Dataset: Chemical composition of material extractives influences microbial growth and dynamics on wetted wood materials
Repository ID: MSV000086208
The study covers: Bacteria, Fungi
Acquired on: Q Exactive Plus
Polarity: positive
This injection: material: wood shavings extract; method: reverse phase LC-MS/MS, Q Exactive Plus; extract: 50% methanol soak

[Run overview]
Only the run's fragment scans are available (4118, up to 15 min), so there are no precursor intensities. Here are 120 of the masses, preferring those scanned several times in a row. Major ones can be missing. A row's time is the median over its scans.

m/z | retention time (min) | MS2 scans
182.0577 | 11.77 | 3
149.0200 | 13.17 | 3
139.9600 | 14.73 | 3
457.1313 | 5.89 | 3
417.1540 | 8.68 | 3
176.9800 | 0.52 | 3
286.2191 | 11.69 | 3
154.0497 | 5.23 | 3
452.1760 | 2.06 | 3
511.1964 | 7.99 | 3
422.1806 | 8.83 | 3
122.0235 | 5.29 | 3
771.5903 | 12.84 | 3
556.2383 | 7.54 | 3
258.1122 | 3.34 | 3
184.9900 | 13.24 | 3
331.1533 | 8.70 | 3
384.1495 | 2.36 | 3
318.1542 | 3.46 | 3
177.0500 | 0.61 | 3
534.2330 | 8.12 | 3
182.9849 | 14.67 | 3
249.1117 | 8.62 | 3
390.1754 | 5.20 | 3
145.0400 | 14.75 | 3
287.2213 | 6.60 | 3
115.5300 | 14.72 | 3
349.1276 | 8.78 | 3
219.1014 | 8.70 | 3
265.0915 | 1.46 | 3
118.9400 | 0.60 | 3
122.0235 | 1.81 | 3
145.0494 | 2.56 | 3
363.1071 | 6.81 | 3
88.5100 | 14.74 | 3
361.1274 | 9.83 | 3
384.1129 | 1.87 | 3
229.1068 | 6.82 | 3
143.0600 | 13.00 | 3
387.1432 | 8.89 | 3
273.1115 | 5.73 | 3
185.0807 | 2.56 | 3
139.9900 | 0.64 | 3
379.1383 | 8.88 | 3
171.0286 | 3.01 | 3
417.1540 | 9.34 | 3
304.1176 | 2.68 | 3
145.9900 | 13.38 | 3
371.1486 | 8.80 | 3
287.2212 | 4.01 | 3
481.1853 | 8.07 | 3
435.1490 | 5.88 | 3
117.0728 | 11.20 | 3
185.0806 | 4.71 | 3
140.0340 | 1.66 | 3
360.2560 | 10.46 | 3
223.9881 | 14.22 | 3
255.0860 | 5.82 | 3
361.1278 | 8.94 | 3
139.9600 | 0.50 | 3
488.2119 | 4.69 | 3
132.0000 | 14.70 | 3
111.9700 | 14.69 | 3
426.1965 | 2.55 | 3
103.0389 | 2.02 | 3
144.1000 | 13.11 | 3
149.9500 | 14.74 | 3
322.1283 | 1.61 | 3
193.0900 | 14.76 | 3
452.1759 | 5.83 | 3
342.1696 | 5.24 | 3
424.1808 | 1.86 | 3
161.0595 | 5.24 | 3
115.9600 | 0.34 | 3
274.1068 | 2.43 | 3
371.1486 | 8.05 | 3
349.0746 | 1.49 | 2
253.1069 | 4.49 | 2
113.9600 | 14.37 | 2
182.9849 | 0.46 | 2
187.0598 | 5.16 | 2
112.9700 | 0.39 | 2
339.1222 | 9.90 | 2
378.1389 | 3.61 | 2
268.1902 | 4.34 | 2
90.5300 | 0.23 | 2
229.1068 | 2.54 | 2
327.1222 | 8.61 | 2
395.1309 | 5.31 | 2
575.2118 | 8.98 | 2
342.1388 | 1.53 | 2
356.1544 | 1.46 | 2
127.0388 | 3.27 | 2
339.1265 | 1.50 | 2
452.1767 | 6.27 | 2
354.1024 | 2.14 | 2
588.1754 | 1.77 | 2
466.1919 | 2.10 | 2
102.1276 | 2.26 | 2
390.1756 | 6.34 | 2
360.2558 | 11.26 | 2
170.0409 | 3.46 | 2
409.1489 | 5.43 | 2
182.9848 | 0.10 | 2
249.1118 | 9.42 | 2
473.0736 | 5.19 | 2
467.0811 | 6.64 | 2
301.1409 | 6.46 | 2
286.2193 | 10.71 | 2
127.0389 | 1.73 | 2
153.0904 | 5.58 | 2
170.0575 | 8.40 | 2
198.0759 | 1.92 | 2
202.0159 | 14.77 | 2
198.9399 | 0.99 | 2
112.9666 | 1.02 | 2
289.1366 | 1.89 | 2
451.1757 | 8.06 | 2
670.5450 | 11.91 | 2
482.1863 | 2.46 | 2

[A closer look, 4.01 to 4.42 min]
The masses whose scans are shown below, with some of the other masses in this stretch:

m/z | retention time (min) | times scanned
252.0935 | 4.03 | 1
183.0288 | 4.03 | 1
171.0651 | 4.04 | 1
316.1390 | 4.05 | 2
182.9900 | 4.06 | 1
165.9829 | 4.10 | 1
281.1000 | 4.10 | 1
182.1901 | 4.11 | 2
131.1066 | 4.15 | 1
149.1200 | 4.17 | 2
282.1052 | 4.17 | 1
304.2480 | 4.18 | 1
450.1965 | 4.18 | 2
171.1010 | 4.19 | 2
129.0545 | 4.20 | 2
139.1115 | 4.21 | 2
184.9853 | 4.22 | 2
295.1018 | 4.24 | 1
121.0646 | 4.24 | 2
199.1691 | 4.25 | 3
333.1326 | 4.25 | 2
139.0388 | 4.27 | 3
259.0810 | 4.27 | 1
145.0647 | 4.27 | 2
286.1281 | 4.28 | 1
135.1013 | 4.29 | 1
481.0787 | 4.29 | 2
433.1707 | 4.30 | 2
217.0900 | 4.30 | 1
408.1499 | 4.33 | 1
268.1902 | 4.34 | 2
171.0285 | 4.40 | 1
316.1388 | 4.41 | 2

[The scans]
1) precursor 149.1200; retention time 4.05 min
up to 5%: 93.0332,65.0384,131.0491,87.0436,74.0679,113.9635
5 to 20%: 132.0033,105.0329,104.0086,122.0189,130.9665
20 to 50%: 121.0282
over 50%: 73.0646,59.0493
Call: No confident match or formula.

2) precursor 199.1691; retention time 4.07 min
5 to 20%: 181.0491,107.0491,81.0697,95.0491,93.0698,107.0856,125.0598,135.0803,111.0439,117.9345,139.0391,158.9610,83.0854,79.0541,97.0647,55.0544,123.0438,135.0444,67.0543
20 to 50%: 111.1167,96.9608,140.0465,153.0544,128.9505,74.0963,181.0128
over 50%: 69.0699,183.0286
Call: C12H23O2+; most likely C12H22O2 as [M+H]+. No structure assigned. Much of the strong signal is not assigned to this ion.

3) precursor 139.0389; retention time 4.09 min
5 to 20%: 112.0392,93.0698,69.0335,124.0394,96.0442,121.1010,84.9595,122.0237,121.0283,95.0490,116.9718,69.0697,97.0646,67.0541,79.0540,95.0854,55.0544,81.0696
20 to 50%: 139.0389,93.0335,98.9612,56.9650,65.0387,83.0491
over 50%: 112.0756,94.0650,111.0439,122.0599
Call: Ion formula C7H7O3+; adduct and structure open. Much of the strong signal is not assigned to this ion.

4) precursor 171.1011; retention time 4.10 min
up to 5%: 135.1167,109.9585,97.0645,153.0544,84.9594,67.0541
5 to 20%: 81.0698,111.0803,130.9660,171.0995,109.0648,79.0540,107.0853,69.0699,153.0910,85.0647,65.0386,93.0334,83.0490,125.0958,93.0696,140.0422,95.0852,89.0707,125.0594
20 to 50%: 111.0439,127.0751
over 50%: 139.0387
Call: C9H15O3+; most likely C9H14O3 as [M+H]+. No structure assigned.

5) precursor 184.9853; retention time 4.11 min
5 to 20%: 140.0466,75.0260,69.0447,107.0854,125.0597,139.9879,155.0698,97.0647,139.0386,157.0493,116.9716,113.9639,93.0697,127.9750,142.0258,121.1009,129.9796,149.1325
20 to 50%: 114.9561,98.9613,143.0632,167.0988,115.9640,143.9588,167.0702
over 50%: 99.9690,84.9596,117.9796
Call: Reads as inorganic or metal-containing ion.

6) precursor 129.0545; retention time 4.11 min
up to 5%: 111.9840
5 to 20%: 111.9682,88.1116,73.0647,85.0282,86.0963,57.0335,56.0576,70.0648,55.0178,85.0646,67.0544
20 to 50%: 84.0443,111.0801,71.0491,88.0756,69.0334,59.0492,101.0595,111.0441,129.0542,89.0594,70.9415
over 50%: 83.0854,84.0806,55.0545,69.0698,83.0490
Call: Precursor loses CO to 101.0595, CH2O2 to 83.0490, C2H4O2 to 69.0334, C2H2O3 to 55.0545. Small ions: 111.0441 C6H7O2+, 101.0595 C5H9O2+, 89.0594 C4H9O2+, 85.0646 C5H9O+, 85.0282 C4H5O2+, 84.0443 C4H6NO+, 83.0490 C5H7O+, 73.0647 C4H9O+, 71.0491 C4H7O+, 69.0698 C5H9+, 69.0334 C4H5O+, 67.0544 C5H7+, 59.0492 C3H7O+, 57.0335 C3H5O+, 55.0545 C4H7+, 55.0178 C3H3O+. Often a marker: 89.0594 (polyethylene glycol unit), 84.0443 (glutamate or glutamine fragment); isomers are possible.

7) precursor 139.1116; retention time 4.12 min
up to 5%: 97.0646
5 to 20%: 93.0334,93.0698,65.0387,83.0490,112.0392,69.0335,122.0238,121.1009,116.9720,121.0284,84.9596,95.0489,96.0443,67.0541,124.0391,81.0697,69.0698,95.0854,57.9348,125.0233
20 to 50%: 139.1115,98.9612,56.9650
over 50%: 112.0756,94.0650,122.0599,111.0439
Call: C9H15O+; most likely C9H14O as [M+H]+. No structure assigned. Much of the strong signal is not assigned to this ion.

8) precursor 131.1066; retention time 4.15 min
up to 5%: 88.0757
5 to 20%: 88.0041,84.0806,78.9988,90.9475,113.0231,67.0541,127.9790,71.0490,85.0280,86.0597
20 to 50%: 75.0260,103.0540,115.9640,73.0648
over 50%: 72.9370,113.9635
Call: Small ions: 86.0597 C4H8NO+, 84.0806 C5H10N+, 73.0648 C4H9O+, 71.0490 C4H7O+.

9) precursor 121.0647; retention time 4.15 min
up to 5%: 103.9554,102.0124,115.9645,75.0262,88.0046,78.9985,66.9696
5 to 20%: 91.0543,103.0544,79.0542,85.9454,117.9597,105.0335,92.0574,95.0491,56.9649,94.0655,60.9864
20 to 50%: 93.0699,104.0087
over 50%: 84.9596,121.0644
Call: Ion formula C8H9O+; adduct and structure open. A better scan would help confirm this.

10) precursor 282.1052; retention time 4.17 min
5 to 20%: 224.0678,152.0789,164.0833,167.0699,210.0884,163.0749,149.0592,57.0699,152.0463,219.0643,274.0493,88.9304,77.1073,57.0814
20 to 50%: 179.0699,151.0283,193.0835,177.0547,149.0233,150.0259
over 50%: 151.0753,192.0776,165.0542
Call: Small ions: 57.0699 C4H9+.

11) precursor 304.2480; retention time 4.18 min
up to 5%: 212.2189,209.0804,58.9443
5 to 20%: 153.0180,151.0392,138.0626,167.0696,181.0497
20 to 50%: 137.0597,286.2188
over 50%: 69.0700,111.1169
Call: [M+NH4]+ of C16H30O4; probably 2,2,4-Trimethyl-1,3-pentadienol diisobutyrate, CC(C)C(=O)OCC(C)(C)C(OC(=O)C(C)C)C(C)C or a near isomer.
Annotated peaks: 137.0597 C8H9O2+ | 111.1169 C8H15+ | 69.0700 C5H9+
Possible structures for C16H30O4 [M+NH4]+ (probability): 2,2,4-Trimethyl-1,3-pentadienol diisobutyrate, CC(C)C(=O)OCC(C)(C)C(OC(=O)C(C)C)C(C)C: 43% | something else: 57%

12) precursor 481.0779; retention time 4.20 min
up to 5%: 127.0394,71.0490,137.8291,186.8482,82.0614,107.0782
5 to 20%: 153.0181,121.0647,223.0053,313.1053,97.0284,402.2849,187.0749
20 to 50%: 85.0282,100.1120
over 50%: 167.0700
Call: Small ions: 121.0647 C8H9O+, 100.1120 C6H14N+, 97.0284 C5H5O2+, 85.0282 C4H5O2+.

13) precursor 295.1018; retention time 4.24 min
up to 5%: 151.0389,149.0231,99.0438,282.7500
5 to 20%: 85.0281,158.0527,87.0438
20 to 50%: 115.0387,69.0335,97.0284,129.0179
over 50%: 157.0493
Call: Tentative composition C11H19O9+.
Annotated peaks: 157.0493 C7H9O4+ | 151.0389 C8H7O3+ | 149.0231 C8H5O3+ | 129.0179 C5H5O4+ | 115.0387 C5H7O3+ | 97.0284 C5H5O2+ | 87.0438 C4H7O2+ | 85.0281 C4H5O2+ | 69.0335 C4H5O+

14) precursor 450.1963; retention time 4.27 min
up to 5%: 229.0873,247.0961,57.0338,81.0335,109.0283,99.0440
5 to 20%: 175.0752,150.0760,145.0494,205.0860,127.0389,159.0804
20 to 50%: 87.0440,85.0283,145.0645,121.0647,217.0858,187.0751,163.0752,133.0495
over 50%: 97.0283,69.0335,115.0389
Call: [M+NH4]+ of C19H28O11; probably osmanthuside H, OCC1(O)COC(OCC2OC(OCCc3ccc(O)cc3)C(O)C(O)C2O)C1O or a near isomer. Likely class: Phenols.
Annotated peaks: 247.0961 C14H15O4+ | 217.0858 C13H13O3+ | 205.0860 C12H13O3+ | 187.0751 C12H11O2+ | 175.0752 C11H11O2+ | 163.0752 C10H11O2+ | 159.0804 C11H11O+ | 150.0760 C5H12NO4+ | 145.0645 C10H9O+ | 145.0494 C6H9O4+ | 133.0495 C5H9O4+ | 127.0389 C6H7O3+ | 121.0647 C8H9O+ | 115.0389 C5H7O3+ | 97.0283 C5H5O2+ | 87.0440 C4H7O2+ | 85.0283 C4H5O2+ | 69.0335 C4H5O+ | 57.0338 C3H5O+

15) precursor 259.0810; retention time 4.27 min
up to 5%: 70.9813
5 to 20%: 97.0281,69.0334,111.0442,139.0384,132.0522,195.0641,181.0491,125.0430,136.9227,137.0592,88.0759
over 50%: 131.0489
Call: Ion formula C11H15O7+; adduct and structure open.
Annotated peaks: 195.0641 C10H11O4+ (loss of CH2O2 + H2O) | 181.0491 C9H9O4+ (loss of C2H6O3) | 139.0384 C7H7O3+ | 137.0592 C8H9O2+ | 131.0489 C9H7O+ | 111.0442 C6H7O2+ | 97.0281 C5H5O2+ | 69.0334 C4H5O+

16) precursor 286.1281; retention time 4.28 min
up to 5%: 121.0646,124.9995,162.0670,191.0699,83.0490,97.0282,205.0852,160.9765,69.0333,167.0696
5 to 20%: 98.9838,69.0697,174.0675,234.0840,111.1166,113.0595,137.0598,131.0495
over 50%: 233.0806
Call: Tentative formulas, best first: C13H20NO6+ 0.70. If C13H20NO6+: assigned product ions: 233.0806 C13H13O4+, 137.0598 C8H9O2+, 131.0495 C9H7O+, 121.0646 C8H9O+, 113.0595 C6H9O2+, 111.1166 C8H15+, 69.0697 C5H9+.

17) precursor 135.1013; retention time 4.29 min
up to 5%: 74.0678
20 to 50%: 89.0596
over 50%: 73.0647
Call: Likely 2-(2-Ethoxyethoxy)ethanol, CCOCCOCCO (C6H14O3, [M+H]+). Likely class: Organooxygen compounds.
Annotated peaks: 89.0596 C4H9O2+ (loss of C2H6O) | 73.0647 C4H9O+ (*CCOCC)
Possible structures for C6H14O3 [M+H]+ (probability): 2-(2-Ethoxyethoxy)ethanol, CCOCCOCCO: 80% | something else: 20%

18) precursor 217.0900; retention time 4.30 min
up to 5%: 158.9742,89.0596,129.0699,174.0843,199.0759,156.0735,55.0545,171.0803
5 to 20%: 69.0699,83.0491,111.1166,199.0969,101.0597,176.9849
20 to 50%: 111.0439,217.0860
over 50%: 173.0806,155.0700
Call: Small ions: 155.0700 C8H11O3+, 111.1166 C8H15+, 111.0439 C6H7O2+, 101.0597 C5H9O2+, 83.0491 C5H7O+, 69.0699 C5H9+.

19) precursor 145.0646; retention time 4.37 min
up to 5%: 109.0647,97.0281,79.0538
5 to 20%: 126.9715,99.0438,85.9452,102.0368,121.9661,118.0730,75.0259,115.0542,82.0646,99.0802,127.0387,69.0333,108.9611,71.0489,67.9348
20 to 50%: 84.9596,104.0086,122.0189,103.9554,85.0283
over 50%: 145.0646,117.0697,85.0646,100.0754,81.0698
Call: C10H9O+; most likely C10H8O as [M+H]+. No structure assigned.

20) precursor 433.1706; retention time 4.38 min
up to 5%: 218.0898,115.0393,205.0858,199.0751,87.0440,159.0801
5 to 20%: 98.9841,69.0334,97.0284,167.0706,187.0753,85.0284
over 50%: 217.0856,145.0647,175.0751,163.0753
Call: Ion formula C19H29O11+; adduct and structure open.
Annotated peaks: 217.0856 C13H13O3+ | 187.0753 C12H11O2+ | 175.0751 C11H11O2+ | 167.0706 C9H11O3+ | 163.0753 C10H11O2+ | 145.0647 C10H9O+ | 115.0393 C5H7O3+ | 97.0284 C5H5O2+ | 85.0284 C4H5O2+ | 69.0334 C4H5O+

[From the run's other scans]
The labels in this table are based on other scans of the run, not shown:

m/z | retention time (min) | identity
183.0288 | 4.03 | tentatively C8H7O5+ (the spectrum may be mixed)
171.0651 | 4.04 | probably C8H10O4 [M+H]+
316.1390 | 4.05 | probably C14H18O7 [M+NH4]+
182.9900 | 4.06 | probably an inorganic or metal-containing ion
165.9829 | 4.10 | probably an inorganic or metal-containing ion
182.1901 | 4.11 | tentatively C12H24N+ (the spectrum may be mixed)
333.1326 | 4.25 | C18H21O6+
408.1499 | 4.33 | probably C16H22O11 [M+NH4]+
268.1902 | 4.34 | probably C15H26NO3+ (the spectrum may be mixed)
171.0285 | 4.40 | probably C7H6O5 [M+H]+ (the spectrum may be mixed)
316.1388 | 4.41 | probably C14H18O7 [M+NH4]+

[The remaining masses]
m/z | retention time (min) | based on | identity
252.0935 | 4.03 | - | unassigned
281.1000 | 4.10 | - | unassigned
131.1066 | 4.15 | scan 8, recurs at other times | unassigned (perhaps background, or a peak's tail)
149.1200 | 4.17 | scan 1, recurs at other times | unassigned (perhaps background, or a peak's tail)
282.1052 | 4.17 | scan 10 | unassigned
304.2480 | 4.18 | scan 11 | likely 2,2,4-Trimethyl-1,3-pentadienol diisobutyrate or an isomer, C16H30O4 [M+NH4]+, usually a lab contaminant
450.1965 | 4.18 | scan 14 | likely osmanthuside H or an isomer, C19H28O11 [M+NH4]+
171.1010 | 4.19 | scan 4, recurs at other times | probably C9H14O3 [M+H]+ (perhaps background, or a peak's tail)
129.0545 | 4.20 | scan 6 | unassigned
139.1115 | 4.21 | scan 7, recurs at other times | probably C9H14O [M+H]+ (the spectrum may be mixed) (perhaps background, or a peak's tail)
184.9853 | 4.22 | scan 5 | probably an inorganic or metal-containing ion
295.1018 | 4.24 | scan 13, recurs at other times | tentatively C11H19O9+ (perhaps background, or a peak's tail)
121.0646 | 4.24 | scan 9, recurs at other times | probably C8H9O+ (perhaps background, or a peak's tail)
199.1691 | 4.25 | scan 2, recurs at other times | probably C12H22O2 [M+H]+ (the spectrum may be mixed) (perhaps background, or a peak's tail)
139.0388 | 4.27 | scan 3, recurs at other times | probably C7H7O3+ (the spectrum may be mixed) (perhaps background, or a peak's tail)
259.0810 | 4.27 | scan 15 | C11H15O7+
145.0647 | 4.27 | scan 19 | probably C10H8O [M+H]+
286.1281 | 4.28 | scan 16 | unassigned
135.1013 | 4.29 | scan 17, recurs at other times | likely 2-(2-Ethoxyethoxy)ethanol, C6H14O3 [M+H]+, usually a lab contaminant (perhaps background, or a peak's tail)
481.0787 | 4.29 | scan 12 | unassigned
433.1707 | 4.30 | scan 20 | C19H29O11+
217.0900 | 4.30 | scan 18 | unassigned